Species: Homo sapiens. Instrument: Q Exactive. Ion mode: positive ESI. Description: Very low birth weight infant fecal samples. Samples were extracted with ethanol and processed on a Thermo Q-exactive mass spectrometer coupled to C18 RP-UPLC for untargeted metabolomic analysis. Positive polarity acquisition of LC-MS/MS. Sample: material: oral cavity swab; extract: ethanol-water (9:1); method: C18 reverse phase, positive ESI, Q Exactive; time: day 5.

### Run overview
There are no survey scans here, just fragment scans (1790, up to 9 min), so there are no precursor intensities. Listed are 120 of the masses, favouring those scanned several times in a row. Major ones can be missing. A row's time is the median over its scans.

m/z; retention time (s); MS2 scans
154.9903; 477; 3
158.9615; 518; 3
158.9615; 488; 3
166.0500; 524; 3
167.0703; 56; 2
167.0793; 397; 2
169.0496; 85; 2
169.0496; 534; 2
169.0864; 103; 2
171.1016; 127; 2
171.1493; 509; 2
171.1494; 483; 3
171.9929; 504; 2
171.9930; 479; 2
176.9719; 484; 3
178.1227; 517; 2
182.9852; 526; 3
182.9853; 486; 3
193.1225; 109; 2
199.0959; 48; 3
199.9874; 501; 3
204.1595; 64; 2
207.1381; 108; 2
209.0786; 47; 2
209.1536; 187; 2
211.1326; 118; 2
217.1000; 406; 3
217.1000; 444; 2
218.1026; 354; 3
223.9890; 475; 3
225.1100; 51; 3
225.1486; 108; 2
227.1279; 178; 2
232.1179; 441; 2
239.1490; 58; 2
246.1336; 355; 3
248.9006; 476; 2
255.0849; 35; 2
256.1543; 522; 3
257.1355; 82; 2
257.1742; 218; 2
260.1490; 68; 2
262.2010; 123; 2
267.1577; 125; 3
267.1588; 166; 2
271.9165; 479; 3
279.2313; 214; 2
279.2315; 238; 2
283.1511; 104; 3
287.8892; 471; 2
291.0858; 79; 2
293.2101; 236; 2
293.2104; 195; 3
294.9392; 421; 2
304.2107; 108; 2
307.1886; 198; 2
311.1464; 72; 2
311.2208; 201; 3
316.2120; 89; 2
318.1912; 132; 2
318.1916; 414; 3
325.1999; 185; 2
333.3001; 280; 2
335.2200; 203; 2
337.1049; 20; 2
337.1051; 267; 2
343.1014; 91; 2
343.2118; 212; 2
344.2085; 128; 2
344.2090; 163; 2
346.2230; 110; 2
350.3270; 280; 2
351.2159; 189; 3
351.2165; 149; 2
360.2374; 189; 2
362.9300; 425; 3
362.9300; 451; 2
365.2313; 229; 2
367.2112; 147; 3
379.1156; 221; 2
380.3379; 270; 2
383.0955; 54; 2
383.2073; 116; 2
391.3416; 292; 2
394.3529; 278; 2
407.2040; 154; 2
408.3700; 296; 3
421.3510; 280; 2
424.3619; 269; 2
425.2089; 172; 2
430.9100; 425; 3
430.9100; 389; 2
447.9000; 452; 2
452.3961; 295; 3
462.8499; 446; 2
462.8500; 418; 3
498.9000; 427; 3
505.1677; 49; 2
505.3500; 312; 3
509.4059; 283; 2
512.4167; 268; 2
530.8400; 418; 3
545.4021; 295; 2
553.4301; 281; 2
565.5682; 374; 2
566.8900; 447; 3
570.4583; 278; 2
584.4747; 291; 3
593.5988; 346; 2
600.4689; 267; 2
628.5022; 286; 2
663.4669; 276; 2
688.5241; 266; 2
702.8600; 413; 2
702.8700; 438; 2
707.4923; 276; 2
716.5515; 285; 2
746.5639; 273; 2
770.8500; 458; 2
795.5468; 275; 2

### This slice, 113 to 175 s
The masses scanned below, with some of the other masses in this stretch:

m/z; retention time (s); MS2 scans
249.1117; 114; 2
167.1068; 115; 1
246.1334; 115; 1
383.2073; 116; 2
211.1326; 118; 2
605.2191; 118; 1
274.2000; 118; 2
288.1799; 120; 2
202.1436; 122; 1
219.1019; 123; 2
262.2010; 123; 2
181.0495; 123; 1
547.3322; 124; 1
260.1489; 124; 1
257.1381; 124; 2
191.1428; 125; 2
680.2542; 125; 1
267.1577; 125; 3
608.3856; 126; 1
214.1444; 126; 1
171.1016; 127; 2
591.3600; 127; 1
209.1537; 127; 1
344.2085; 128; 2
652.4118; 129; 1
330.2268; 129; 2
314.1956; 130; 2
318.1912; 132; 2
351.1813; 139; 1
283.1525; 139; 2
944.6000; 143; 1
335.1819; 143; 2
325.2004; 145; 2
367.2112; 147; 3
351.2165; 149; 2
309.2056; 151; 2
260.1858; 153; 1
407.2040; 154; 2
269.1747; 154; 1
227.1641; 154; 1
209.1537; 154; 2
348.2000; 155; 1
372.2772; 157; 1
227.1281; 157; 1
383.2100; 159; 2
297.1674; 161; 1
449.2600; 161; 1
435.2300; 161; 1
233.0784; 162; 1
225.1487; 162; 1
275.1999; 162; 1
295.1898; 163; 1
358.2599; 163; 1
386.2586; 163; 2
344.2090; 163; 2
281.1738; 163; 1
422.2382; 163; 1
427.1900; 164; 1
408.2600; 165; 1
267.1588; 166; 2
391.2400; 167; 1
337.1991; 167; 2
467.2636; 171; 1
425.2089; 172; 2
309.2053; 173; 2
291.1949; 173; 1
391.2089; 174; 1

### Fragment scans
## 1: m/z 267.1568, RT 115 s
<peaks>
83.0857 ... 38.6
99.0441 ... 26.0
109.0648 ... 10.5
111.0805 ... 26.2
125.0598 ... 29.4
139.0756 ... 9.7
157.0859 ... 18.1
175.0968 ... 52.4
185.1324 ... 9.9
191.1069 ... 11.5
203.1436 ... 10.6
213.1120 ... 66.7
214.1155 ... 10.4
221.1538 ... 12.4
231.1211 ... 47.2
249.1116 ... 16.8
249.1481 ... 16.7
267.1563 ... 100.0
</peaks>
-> Ion formula probably C13H24NaO4+. This scan alone may not settle the call. Confidence 0.75.
Peaks:
m/z 83.0857 C6H11+ (loss of C7H13NaO4)
m/z 99.0441 C5H7O2+ (loss of C8H17NaO2)
m/z 109.0648 C7H9O+
m/z 111.0805 C7H11O+ (loss of C6H13NaO3)
m/z 125.0598 C7H9O2+
m/z 139.0756 C8H11O2+
m/z 157.0859 C8H13O3+ (loss of C5H11NaO)
m/z 175.0968 C8H15O4+ (loss of C5H9Na)
m/z 267.1563 C13H24NaO4+ precursor

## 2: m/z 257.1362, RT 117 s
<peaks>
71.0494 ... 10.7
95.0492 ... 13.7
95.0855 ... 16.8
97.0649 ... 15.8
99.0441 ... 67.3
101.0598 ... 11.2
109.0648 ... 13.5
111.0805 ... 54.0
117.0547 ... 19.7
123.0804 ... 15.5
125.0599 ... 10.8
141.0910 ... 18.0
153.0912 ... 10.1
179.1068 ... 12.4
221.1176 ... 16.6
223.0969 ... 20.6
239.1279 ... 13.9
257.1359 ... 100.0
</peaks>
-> Ion C11H22NaO5+, likely [M+Na]+ of C11H22O5; structure open. This ion alone may not settle the call. Confidence 0.84.
Peaks:
m/z 71.0494 C4H7O+ (loss of C7H15NaO4)
m/z 95.0492 C6H7O+
m/z 95.0855 C7H11+
m/z 97.0649 C6H9O+
m/z 99.0441 C5H7O2+
m/z 101.0598 C5H9O2+ (loss of C6H13NaO3)
m/z 109.0648 C7H9O+
m/z 111.0805 C7H11O+
m/z 117.0547 C5H9O3+ (loss of C6H13NaO2)
m/z 125.0599 C7H9O2+
m/z 141.0910 C8H13O2+
m/z 153.0912 C9H13O2+
m/z 179.1068 C11H15O2+
m/z 257.1359 C11H22NaO5+ precursor

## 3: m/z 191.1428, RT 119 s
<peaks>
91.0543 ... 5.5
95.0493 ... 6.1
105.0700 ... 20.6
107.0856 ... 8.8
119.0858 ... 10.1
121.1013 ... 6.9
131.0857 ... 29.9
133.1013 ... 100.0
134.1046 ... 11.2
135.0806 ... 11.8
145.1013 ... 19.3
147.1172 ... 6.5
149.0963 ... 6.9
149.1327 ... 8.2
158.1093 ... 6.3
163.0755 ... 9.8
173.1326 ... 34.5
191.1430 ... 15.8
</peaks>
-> Ion formula C13H19O+; adduct and structure open. Confidence 1.00.
Peaks:
m/z 91.0543 C7H7+ (loss of C6H12O)
m/z 95.0493 C6H7O+ (loss of C7H12)
m/z 105.0700 C8H9+ (loss of C5H10O)
m/z 107.0856 C8H11+ (loss of C5H8O)
m/z 119.0858 C9H11+ (loss of C4H8O)
m/z 121.1013 C9H13+ (loss of C4H6O)
m/z 131.0857 C10H11+ (loss of C3H8O)
m/z 133.1013 C10H13+ (loss of C3H6O)
m/z 135.0806 C9H11O+ (loss of C4H8)
m/z 145.1013 C11H13+ (loss of C2H6O)
m/z 147.1172 C11H15+ (loss of C2H4O)
m/z 149.0963 C10H13O+ (loss of C3H6)
m/z 149.1327 C11H17+ (loss of C2H2O)
m/z 173.1326 C13H17+ (loss of H2O)
m/z 191.1430 C13H19O+ precursor

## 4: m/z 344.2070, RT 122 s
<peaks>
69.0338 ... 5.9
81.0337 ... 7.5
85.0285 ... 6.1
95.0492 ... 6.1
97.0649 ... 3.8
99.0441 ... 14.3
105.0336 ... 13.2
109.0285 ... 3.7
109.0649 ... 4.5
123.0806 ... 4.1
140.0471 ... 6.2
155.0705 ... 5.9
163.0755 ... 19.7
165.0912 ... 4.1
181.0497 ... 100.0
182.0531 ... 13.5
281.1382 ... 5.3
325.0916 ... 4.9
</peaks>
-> Ion formula probably C17H30NO6+. Confidence 0.56.
Peaks:
m/z 69.0338 C4H5O+
m/z 81.0337 C5H5O+
m/z 85.0285 C4H5O2+
m/z 95.0492 C6H7O+
m/z 99.0441 C5H7O2+
m/z 105.0336 C7H5O+
m/z 109.0649 C7H9O+
m/z 155.0705 C8H11O3+ (loss of C9H19NO3)
m/z 163.0755 C10H11O2+
m/z 165.0912 C10H13O2+ (loss of C7H17NO4)
m/z 181.0497 C9H9O4+
m/z 281.1382 C15H21O5+

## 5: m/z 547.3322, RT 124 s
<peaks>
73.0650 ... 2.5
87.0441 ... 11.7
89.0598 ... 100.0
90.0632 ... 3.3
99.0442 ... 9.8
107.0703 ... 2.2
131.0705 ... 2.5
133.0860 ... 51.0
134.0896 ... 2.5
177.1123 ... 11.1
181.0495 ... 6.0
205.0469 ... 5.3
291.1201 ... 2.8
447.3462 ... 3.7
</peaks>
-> [M+H]+ of C24H50O13, probably dodecaethylene glycol, OCCOCCOCCOCCOCCOCCOCCOCCOCCOCCOCCOCCO. Confidence 0.83. Class: Organooxygen compounds.
Peaks:
m/z 87.0441 C4H7O2+
m/z 89.0598 C4H9O2+ from *CCOCCO
m/z 99.0442 C5H7O2+
m/z 133.0860 C6H13O3+ from *CCOCCOCCO
m/z 177.1123 C8H17O4+ from *CCOCCOCCOCCO
m/z 181.0495 C9H9O4+
Ranked candidates for C24H50O13 [M+H]+:
dodecaethylene glycol, OCCOCCOCCOCCOCCOCCOCCOCCOCCOCCOCCOCCO, p=83%
none of these, p=17%

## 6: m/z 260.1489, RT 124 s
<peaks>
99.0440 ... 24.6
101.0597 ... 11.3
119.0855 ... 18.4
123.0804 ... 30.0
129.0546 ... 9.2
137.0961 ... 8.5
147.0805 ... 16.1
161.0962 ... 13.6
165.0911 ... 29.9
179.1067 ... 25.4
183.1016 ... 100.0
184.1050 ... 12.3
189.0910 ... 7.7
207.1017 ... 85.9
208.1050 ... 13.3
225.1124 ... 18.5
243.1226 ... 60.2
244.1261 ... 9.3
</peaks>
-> Ion C12H22NO5+, likely [M+NH4]+ of C12H18O5; structure open. Confidence 0.97.
Peaks:
m/z 99.0440 C5H7O2+ (loss of C7H15NO3)
m/z 101.0597 C5H9O2+ (loss of C7H13NO3)
m/z 119.0855 C9H11+
m/z 129.0546 C6H9O3+ (loss of C6H13NO2)
m/z 137.0961 C9H13O+ (loss of C3H9NO4)
m/z 147.0805 C10H11O+
m/z 161.0962 C11H13O+
m/z 165.0911 C10H13O2+
m/z 179.1067 C11H15O2+
m/z 183.1016 C10H15O3+ (loss of C2H7NO2)
m/z 189.0910 C12H13O2+
m/z 207.1017 C12H15O3+ (loss of 2 H2O + NH3)
m/z 225.1124 C12H17O4+ (loss of H2O + NH3)
m/z 243.1226 C12H19O5+ (loss of NH3)
Ranked candidates for C12H18O5 [M+NH4]+:
O=C(O)CC1CCC2OC3CC2(CCC3O)O1, p=9%
8-hydroxy-2,7-dimethyldeca-2,4-dienedioic acid, CC(=CC=CCC(C)C(O)CC(=O)O)C(=O)O, p=4%
none of these, p=87%

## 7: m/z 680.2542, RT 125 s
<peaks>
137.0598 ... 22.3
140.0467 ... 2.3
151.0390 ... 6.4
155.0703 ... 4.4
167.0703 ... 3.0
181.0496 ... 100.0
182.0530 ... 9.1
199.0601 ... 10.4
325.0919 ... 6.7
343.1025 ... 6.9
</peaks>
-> Ion C32H42NO15+, likely [M+NH4]+ of C32H38O15; structure open. Confidence 0.98.
Peaks:
m/z 137.0598 C8H9O2+
m/z 151.0390 C8H7O3+
m/z 155.0703 C8H11O3+
m/z 181.0496 C9H9O4+
m/z 199.0601 C9H11O5+
m/z 325.0919 C15H17O8+
m/z 343.1025 C15H19O9+

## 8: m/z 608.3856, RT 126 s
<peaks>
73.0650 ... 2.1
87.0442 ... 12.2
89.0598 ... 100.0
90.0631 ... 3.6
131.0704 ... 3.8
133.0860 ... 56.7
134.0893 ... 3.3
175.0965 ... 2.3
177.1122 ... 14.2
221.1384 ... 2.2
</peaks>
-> Formula C26H54O14, ion [M+NH4]+. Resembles HO-PEG13-OH (OCCOCCOCCOCCOCCOCCOCCOCCOCCOCCOCCOCCOCCO) but not peak for peak; possibly an isomer.
Peaks:
m/z 73.0650 C4H9O+
m/z 87.0442 C4H7O2+
m/z 89.0598 C4H9O2+
m/z 133.0860 C6H13O3+
m/z 177.1122 C8H17O4+
m/z 221.1384 C10H21O5+

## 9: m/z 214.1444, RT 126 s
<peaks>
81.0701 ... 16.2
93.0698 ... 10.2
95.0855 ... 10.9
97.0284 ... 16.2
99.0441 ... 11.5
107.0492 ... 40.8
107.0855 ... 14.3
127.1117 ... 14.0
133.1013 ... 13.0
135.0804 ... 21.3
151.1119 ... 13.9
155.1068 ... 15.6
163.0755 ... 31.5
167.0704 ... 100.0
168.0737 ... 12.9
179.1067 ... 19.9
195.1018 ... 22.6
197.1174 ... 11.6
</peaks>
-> Ion C11H20NO3+, likely [M+NH4]+ of C11H16O3; structure open. This scan alone may not settle the call. Confidence 0.88.
Peaks:
m/z 81.0701 C6H9+ (loss of C5H11NO3)
m/z 93.0698 C7H9+ (loss of C4H11NO3)
m/z 95.0855 C7H11+ (loss of C4H9NO3)
m/z 97.0284 C5H5O2+ (loss of C6H15NO)
m/z 99.0441 C5H7O2+ (loss of C6H13NO)
m/z 107.0492 C7H7O+
m/z 107.0855 C8H11+ (loss of C3H9NO3)
m/z 127.1117 C8H15O+ (loss of C3H5NO2)
m/z 133.1013 C10H13+
m/z 135.0804 C9H11O+
m/z 151.1119 C10H15O+ (loss of CH5NO2)
m/z 155.1068 C9H15O2+ (loss of C2H5NO)
m/z 179.1067 C11H15O2+ (loss of H2O + NH3)
m/z 197.1174 C11H17O3+ (loss of NH3)

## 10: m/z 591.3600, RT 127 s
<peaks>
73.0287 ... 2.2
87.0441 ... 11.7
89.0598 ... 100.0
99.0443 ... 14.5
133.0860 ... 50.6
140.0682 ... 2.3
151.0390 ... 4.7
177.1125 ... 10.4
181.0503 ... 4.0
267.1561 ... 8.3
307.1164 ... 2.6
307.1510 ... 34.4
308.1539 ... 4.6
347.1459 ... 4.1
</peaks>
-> Elutes with scan 8, and together they fit one molecule, C26H54O14, as [M+NH4]+ there and [M+H]+ here. Best structure, with high confidence: HO-PEG13-OH, OCCOCCOCCOCCOCCOCCOCCOCCOCCOCCOCCOCCOCCO (C26H54O14, [M+H]+). Confidence 0.92. Class: Organooxygen compounds.
Peaks:
m/z 87.0441 C4H7O2+
m/z 89.0598 C4H9O2+ from *CCOCCO
m/z 99.0443 C5H7O2+
m/z 133.0860 C6H13O3+ from *CCOCCOCCO
m/z 151.0390 C8H7O3+
m/z 177.1125 C8H17O4+ from *CCOCCOCCOCCO
Ranked candidates for C26H54O14 [M+H]+:
HO-PEG13-OH, OCCOCCOCCOCCOCCOCCOCCOCCOCCOCCOCCOCCOCCO, p=92%
none of these, p=8%

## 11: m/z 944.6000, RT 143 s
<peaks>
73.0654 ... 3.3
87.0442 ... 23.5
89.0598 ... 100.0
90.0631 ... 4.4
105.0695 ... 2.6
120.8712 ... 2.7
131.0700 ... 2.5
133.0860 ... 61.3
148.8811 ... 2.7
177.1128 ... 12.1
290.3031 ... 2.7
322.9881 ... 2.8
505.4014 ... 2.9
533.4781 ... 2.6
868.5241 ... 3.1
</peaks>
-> Ion formula probably C42H90NO21+. Confidence 0.61.
Peaks:
m/z 87.0442 C4H7O2+
m/z 89.0598 C4H9O2+
m/z 133.0860 C6H13O3+
m/z 177.1128 C8H17O4+

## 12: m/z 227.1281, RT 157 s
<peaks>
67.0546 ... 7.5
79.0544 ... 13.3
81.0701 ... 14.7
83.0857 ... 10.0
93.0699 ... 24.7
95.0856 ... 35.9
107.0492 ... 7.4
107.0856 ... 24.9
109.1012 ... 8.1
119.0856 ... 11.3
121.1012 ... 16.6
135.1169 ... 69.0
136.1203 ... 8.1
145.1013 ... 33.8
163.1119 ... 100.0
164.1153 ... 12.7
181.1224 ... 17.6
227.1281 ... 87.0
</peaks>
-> Ion formula C12H19O4+; adduct and structure open. Confidence 1.00.
Peaks:
m/z 67.0546 C5H7+ (loss of C7H12O4)
m/z 79.0544 C6H7+ (loss of C6H12O4)
m/z 81.0701 C6H9+ (loss of C6H10O4)
m/z 83.0857 C6H11+ (loss of C6H8O4)
m/z 93.0699 C7H9+ (loss of C5H10O4)
m/z 95.0856 C7H11+ (loss of C5H8O4)
m/z 107.0492 C7H7O+ (loss of C5H12O3)
m/z 107.0856 C8H11+ (loss of C4H8O4)
m/z 109.1012 C8H13+ (loss of C4H6O4)
m/z 119.0856 C9H11+ (loss of C3H8O4)
m/z 121.1012 C9H13+ (loss of C3H6O4)
m/z 135.1169 C10H15+ (loss of C2H4O4)
m/z 145.1013 C11H13+
m/z 163.1119 C11H15O+ (loss of CH2O2 + H2O)
m/z 181.1224 C11H17O2+ (loss of CH2O2)
m/z 227.1281 C12H19O4+ precursor

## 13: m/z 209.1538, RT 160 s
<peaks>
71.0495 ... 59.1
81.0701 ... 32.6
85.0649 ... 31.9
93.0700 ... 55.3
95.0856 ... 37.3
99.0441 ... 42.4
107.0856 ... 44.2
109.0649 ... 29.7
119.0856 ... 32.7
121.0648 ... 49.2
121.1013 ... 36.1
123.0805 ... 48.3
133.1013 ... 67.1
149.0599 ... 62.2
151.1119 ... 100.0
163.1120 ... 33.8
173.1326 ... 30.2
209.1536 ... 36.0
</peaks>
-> Ion C13H21O2+, likely [M+H]+ of C13H20O2; structure open. Confidence 0.91.
Peaks:
m/z 71.0495 C4H7O+ (loss of C9H14O)
m/z 81.0701 C6H9+ (loss of C7H12O2)
m/z 85.0649 C5H9O+ (loss of C8H12O)
m/z 93.0700 C7H9+ (loss of C6H12O2)
m/z 95.0856 C7H11+ (loss of C6H10O2)
m/z 99.0441 C5H7O2+ (loss of C8H14)
m/z 107.0856 C8H11+ (loss of C5H10O2)
m/z 109.0649 C7H9O+ (loss of C6H12O)
m/z 119.0856 C9H11+ (loss of C4H10O2)
m/z 121.0648 C8H9O+ (loss of C5H12O)
m/z 121.1013 C9H13+ (loss of C4H8O2)
m/z 133.1013 C10H13+ (loss of C3H8O2)
m/z 151.1119 C10H15O+ (loss of C3H6O)
m/z 163.1120 C11H15O+ (loss of C2H6O)
m/z 173.1326 C13H17+ (loss of 2 H2O)
m/z 209.1536 C13H21O2+ precursor

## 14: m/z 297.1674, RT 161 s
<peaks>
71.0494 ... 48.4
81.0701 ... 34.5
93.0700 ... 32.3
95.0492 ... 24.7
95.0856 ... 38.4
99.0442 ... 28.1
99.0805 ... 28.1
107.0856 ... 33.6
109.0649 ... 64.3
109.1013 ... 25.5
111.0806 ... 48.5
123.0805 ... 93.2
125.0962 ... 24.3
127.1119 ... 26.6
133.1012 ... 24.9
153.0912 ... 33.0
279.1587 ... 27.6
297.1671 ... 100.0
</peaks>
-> Low-mass fragments fit 133.1012 C10H13+, 125.0962 C8H13O+, 109.1013 C8H13+, 107.0856 C8H11+, 95.0856 C7H11+, 93.0700 C7H9+, 81.0701 C6H9+, 71.0494 C4H7O+. Formula candidates: C14H26NaO5+, score 0.35. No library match.

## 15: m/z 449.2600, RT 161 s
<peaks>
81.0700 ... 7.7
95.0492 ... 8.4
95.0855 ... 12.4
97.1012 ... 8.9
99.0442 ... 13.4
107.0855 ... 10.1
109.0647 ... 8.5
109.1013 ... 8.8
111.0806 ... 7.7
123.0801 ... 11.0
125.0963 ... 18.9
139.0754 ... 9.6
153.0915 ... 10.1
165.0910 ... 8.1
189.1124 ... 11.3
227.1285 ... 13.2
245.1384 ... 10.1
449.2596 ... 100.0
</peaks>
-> Low-mass fragments fit 125.0963 C8H13O+, 111.0806 C7H11O+, 109.1013 C8H13+, 107.0855 C8H11+, 99.0442 C5H7O2+, 97.1012 C7H13+, 95.0855 C7H11+, 81.0700 C6H9+. Formula candidates: C19H37N4O8+, score 0.14. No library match.

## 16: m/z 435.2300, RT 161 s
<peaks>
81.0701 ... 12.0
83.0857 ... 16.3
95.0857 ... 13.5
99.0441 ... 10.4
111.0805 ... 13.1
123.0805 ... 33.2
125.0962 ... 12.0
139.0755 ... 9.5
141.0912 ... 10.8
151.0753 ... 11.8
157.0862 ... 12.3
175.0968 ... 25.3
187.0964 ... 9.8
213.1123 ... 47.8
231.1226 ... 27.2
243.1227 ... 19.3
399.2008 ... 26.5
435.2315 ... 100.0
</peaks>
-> Ion formula C26H36KO3+; adduct and structure open. This ion alone may not settle the call. Confidence 0.91.
Peaks:
m/z 81.0701 C6H9+
m/z 83.0857 C6H11+
m/z 95.0857 C7H11+
m/z 99.0441 C5H7O2+
m/z 111.0805 C7H11O+
m/z 125.0962 C8H13O+
m/z 139.0755 C8H11O2+
m/z 141.0912 C8H13O2+
m/z 151.0753 C9H11O2+
m/z 157.0862 C8H13O3+
m/z 435.2315 C26H36KO3+ precursor

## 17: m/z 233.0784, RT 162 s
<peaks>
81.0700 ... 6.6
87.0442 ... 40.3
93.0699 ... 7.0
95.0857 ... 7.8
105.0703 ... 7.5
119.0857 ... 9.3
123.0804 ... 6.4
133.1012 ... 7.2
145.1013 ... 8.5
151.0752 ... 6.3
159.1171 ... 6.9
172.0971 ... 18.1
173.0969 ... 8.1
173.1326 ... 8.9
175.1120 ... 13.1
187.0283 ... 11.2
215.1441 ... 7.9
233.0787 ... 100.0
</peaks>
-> Ion formula probably C11H14NaO4+. Confidence 0.63.
Peaks:
m/z 81.0700 C6H9+ (loss of C5H5NaO4)
m/z 87.0442 C4H7O2+ (loss of C7H7NaO2)
m/z 93.0699 C7H9+ (loss of C4H5NaO4)
m/z 95.0857 C7H11+ (loss of C4H3NaO4)
m/z 105.0703 C8H9+ (loss of C3H5NaO4)
m/z 119.0857 C9H11+ (loss of C2H3NaO4)
m/z 151.0752 C9H11O2+ (loss of C2H3NaO2)
m/z 233.0787 C11H14NaO4+ precursor

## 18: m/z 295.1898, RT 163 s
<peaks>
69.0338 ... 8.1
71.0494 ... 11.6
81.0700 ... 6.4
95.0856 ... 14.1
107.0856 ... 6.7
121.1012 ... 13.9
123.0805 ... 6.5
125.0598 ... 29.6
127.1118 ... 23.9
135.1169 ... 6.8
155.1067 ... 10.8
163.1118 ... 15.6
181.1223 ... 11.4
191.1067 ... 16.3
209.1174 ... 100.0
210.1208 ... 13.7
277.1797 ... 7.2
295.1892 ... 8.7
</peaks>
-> Ion C17H27O4+, likely [M+H]+ of C17H26O4; structure open. Confidence 0.88.
Peaks:
m/z 69.0338 C4H5O+
m/z 71.0494 C4H7O+
m/z 81.0700 C6H9+
m/z 95.0856 C7H11+
m/z 107.0856 C8H11+ (loss of C9H16O4)
m/z 121.1012 C9H13+ (loss of C8H14O4)
m/z 125.0598 C7H9O2+ (loss of C10H18O2)
m/z 127.1118 C8H15O+ (loss of C9H12O3)
m/z 135.1169 C10H15+ (loss of C7H12O4)
m/z 155.1067 C9H15O2+ (loss of C8H12O2)
m/z 163.1118 C11H15O+ (loss of C6H12O3)
m/z 181.1223 C11H17O2+ (loss of C6H10O2)
m/z 191.1067 C12H15O2+ (loss of C5H12O2)
m/z 209.1174 C12H17O3+ (loss of C5H10O)
m/z 277.1797 C17H25O3+ (loss of H2O)
m/z 295.1892 C17H27O4+ precursor

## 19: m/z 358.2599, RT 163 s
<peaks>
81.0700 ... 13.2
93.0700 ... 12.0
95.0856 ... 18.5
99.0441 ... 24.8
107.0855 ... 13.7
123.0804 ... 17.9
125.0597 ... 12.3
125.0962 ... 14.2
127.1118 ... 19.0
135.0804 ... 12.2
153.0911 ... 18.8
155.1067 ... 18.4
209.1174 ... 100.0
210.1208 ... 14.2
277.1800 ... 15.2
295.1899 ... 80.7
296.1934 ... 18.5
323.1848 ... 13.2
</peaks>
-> Ion C19H36NO5+, likely [M+NH4]+ of C19H32O5; structure open. This scan alone may not settle the call. Confidence 0.81.
Peaks:
m/z 81.0700 C6H9+
m/z 93.0700 C7H9+
m/z 95.0856 C7H11+
m/z 99.0441 C5H7O2+
m/z 107.0855 C8H11+
m/z 125.0597 C7H9O2+
m/z 125.0962 C8H13O+
m/z 127.1118 C8H15O+
m/z 135.0804 C9H11O+
m/z 153.0911 C9H13O2+
m/z 155.1067 C9H15O2+
m/z 277.1800 C17H25O3+
m/z 295.1899 C17H27O4+

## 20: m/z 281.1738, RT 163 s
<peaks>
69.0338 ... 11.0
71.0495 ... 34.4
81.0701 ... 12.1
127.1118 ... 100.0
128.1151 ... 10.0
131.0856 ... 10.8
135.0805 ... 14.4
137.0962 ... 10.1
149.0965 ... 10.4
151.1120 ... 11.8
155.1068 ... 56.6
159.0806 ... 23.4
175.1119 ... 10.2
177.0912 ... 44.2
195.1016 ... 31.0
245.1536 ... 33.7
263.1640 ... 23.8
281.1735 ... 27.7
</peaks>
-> Ion formula C16H25O4+; adduct and structure open. Confidence 0.99.
Peaks:
m/z 69.0338 C4H5O+
m/z 71.0495 C4H7O+
m/z 81.0701 C6H9+
m/z 127.1118 C8H15O+ (loss of C8H10O3)
m/z 131.0856 C10H11+ (loss of C6H14O4)
m/z 135.0805 C9H11O+ (loss of C7H14O3)
m/z 137.0962 C9H13O+ (loss of C7H12O3)
m/z 149.0965 C10H13O+ (loss of C6H12O3)
m/z 151.1120 C10H15O+ (loss of C6H10O3)
m/z 155.1068 C9H15O2+ (loss of C7H10O2)
m/z 175.1119 C12H15O+ (loss of C4H10O3)
m/z 177.0912 C11H13O2+ (loss of C5H12O2)
m/z 195.1016 C11H15O3+ (loss of C5H10O)
m/z 245.1536 C16H21O2+ (loss of 2 H2O)
m/z 263.1640 C16H23O3+ (loss of H2O)
m/z 281.1735 C16H25O4+ precursor

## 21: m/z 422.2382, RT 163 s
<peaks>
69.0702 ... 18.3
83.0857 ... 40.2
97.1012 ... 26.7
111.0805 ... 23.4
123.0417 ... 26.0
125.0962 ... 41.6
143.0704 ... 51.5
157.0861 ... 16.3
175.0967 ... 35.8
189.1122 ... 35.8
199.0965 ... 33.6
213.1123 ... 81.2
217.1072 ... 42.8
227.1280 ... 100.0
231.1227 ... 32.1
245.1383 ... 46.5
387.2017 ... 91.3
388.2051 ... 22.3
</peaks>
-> Ion formula probably C19H36NO9+.
Peaks:
m/z 69.0702 C5H9+
m/z 83.0857 C6H11+
m/z 97.1012 C7H13+
m/z 111.0805 C7H11O+
m/z 125.0962 C8H13O+
m/z 143.0704 C7H11O3+
m/z 157.0861 C8H13O3+
m/z 175.0967 C8H15O4+
m/z 189.1122 C9H17O4+
m/z 199.0965 C10H15O4+
m/z 213.1123 C11H17O4+
m/z 217.1072 C10H17O5+
m/z 227.1280 C12H19O4+ (loss of C7H17NO5)
m/z 231.1227 C11H19O5+ (loss of C8H17NO4)
m/z 245.1383 C12H21O5+ (loss of C7H15NO4)
m/z 387.2017 C19H31O8+ (loss of H2O + NH3)

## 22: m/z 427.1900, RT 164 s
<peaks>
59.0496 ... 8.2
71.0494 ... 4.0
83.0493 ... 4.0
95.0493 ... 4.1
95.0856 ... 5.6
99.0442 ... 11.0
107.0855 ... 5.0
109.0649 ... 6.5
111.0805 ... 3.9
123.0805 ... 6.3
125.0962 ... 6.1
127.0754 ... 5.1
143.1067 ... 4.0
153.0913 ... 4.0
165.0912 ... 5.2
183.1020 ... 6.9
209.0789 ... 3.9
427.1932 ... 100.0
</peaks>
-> Formula candidates: C28H27O4+, score 0.70. If C28H27O4+: assigned ions: 183.1020 C10H15O3+, 165.0912 C10H13O2+, 153.0913 C9H13O2+, 143.1067 C8H15O2+, 127.0754 C7H11O2+, 125.0962 C8H13O+, 111.0805 C7H11O+, 109.0649 C7H9O+, 107.0855 C8H11+, 99.0442 C5H7O2+, 95.0856 C7H11+, 95.0493 C6H7O+, 83.0493 C5H7O+, 71.0494 C4H7O+, 59.0496 C3H7O+. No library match.

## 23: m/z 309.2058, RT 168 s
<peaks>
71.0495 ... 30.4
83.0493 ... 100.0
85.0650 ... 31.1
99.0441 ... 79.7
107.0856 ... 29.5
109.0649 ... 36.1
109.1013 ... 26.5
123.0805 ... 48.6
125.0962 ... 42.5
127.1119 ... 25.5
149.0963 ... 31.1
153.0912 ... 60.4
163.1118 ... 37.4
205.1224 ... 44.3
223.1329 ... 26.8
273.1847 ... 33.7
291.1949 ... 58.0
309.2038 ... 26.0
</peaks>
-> Ion formula C18H29O4+; adduct and structure open. Confidence 0.99.
Peaks:
m/z 71.0495 C4H7O+
m/z 83.0493 C5H7O+
m/z 85.0650 C5H9O+
m/z 99.0441 C5H7O2+
m/z 107.0856 C8H11+
m/z 109.0649 C7H9O+
m/z 109.1013 C8H13+
m/z 125.0962 C8H13O+ (loss of C10H16O3)
m/z 127.1119 C8H15O+ (loss of C10H14O3)
m/z 149.0963 C10H13O+ (loss of C8H16O3)
m/z 153.0912 C9H13O2+ (loss of C9H16O2)
m/z 163.1118 C11H15O+ (loss of C7H14O3)
m/z 205.1224 C13H17O2+ (loss of C5H12O2)
m/z 223.1329 C13H19O3+ (loss of C5H10O)
m/z 273.1847 C18H25O2+ (loss of 2 H2O)
m/z 291.1949 C18H27O3+ (loss of H2O)
m/z 309.2038 C18H29O4+ precursor

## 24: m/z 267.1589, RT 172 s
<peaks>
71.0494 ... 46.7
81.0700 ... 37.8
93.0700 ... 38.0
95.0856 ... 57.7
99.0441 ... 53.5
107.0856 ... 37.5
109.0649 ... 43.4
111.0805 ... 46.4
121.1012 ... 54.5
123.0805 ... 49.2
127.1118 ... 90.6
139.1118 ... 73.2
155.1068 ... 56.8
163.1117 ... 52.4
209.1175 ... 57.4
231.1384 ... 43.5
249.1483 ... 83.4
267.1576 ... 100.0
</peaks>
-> Ion formula C15H23O4+; adduct and structure open. Confidence 1.00.
Peaks:
m/z 71.0494 C4H7O+ (loss of C11H16O3)
m/z 81.0700 C6H9+ (loss of C9H14O4)
m/z 93.0700 C7H9+ (loss of C8H14O4)
m/z 95.0856 C7H11+ (loss of C8H12O4)
m/z 99.0441 C5H7O2+ (loss of C10H16O2)
m/z 107.0856 C8H11+ (loss of C7H12O4)
m/z 109.0649 C7H9O+ (loss of C8H14O3)
m/z 111.0805 C7H11O+ (loss of C8H12O3)
m/z 121.1012 C9H13+ (loss of C6H10O4)
m/z 127.1118 C8H15O+ (loss of C7H8O3)
m/z 139.1118 C9H15O+ (loss of C6H8O3)
m/z 155.1068 C9H15O2+ (loss of C6H8O2)
m/z 163.1117 C11H15O+ (loss of C4H8O3)
m/z 209.1175 C12H17O3+ (loss of C3H6O)
m/z 231.1384 C15H19O2+ (loss of 2 H2O)
m/z 249.1483 C15H21O3+ (loss of H2O)
m/z 267.1576 C15H23O4+ precursor

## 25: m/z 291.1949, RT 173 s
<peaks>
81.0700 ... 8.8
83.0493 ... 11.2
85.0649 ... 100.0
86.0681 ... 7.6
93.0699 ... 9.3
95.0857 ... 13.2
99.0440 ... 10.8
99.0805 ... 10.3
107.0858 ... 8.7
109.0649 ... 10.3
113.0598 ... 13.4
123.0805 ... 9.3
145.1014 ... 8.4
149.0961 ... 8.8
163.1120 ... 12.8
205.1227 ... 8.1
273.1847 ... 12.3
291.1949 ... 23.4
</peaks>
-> Ion formula C18H27O3+; adduct and structure open. Confidence 0.99.
Peaks:
m/z 81.0700 C6H9+
m/z 83.0493 C5H7O+
m/z 85.0649 C5H9O+
m/z 93.0699 C7H9+ (loss of C11H18O3)
m/z 95.0857 C7H11+ (loss of C11H16O3)
m/z 99.0440 C5H7O2+ (loss of C13H20O)
m/z 99.0805 C6H11O+ (loss of C12H16O2)
m/z 107.0858 C8H11+ (loss of C10H16O3)
m/z 109.0649 C7H9O+ (loss of C11H18O2)
m/z 113.0598 C6H9O2+ (loss of C12H18O)
m/z 145.1014 C11H13+ (loss of C7H14O3)
m/z 149.0961 C10H13O+ (loss of C8H14O2)
m/z 163.1120 C11H15O+ (loss of C7H12O2)
m/z 205.1227 C13H17O2+ (loss of C5H10O)
m/z 273.1847 C18H25O2+ (loss of H2O)
m/z 291.1949 C18H27O3+ precursor

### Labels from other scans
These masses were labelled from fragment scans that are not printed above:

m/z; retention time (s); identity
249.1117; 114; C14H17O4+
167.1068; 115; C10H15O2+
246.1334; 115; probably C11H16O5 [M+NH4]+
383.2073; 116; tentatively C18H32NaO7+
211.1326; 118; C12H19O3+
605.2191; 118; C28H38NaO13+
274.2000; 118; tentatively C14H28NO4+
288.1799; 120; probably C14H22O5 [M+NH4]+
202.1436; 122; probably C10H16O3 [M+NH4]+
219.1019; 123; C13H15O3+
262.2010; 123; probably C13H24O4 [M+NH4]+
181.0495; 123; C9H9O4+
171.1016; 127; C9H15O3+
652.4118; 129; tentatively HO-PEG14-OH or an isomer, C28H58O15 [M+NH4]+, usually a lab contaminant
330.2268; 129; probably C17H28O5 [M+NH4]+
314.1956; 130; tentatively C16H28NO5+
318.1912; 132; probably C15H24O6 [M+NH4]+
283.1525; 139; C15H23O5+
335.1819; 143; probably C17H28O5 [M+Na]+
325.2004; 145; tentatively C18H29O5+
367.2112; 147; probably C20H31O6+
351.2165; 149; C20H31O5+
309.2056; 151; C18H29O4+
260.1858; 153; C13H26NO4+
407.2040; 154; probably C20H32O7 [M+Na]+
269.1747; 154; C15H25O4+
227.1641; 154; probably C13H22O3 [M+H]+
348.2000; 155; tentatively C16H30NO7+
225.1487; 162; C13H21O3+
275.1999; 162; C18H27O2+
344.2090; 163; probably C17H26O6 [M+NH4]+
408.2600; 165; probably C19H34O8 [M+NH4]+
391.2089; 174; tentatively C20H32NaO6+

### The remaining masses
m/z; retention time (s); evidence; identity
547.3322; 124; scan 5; likely dodecaethylene glycol, C24H50O13 [M+H]+, usually a lab contaminant
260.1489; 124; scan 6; probably C12H18O5 [M+NH4]+
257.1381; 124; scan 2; probably C11H22O5 [M+Na]+
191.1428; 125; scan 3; C13H19O+
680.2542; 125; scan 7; probably C32H38O15 [M+NH4]+
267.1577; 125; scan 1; tentatively C13H24NaO4+
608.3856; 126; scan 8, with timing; probably [M+NH4]+ of the molecule that gives 591.3600 (HO-PEG13-OH), usually a lab contaminant
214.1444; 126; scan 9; probably C11H16O3 [M+NH4]+
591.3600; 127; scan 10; HO-PEG13-OH, C26H54O14 [M+H]+, usually a lab contaminant
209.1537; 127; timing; probably [M+H-2H2O]+ of the molecule that gives 262.2010 (C13H24O4)
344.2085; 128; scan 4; tentatively C17H30NO6+
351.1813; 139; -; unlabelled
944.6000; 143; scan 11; tentatively C42H90NO21+
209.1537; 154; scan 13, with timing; probably [M+H-H2O]+ of the molecule that gives 227.1641 (C13H22O3)
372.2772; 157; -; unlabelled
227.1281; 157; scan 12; C12H19O4+
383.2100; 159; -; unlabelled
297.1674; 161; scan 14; unlabelled
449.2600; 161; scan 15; unlabelled
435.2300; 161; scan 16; probably C26H36KO3+
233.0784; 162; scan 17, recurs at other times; tentatively C11H14NaO4+ (perhaps background, or a peak's tail)
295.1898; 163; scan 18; probably C17H26O4 [M+H]+
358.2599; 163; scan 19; probably C19H32O5 [M+NH4]+
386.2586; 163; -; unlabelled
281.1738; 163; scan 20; C16H25O4+
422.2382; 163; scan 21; tentatively C19H36NO9+
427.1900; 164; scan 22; unlabelled
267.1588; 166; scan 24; C15H23O4+
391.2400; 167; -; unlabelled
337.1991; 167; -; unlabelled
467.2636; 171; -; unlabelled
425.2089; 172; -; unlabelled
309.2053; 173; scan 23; C18H29O4+
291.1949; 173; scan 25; C18H27O3+

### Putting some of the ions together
- At 123 s, 2 masses probably come from one molecule, C13H24O4: 262.2010 [M+NH4]+ and 209.1537 [M+H-2H2O]+.
- At 127 s, 2 masses probably come from one molecule, HO-PEG13-OH (C26H54O14), usually a lab contaminant: 591.3600 [M+H]+ and 608.3856 [M+NH4]+.
- At 154 s, 2 masses probably come from one molecule, C13H22O3: 227.1641 [M+H]+ and 209.1537 [M+H-H2O]+.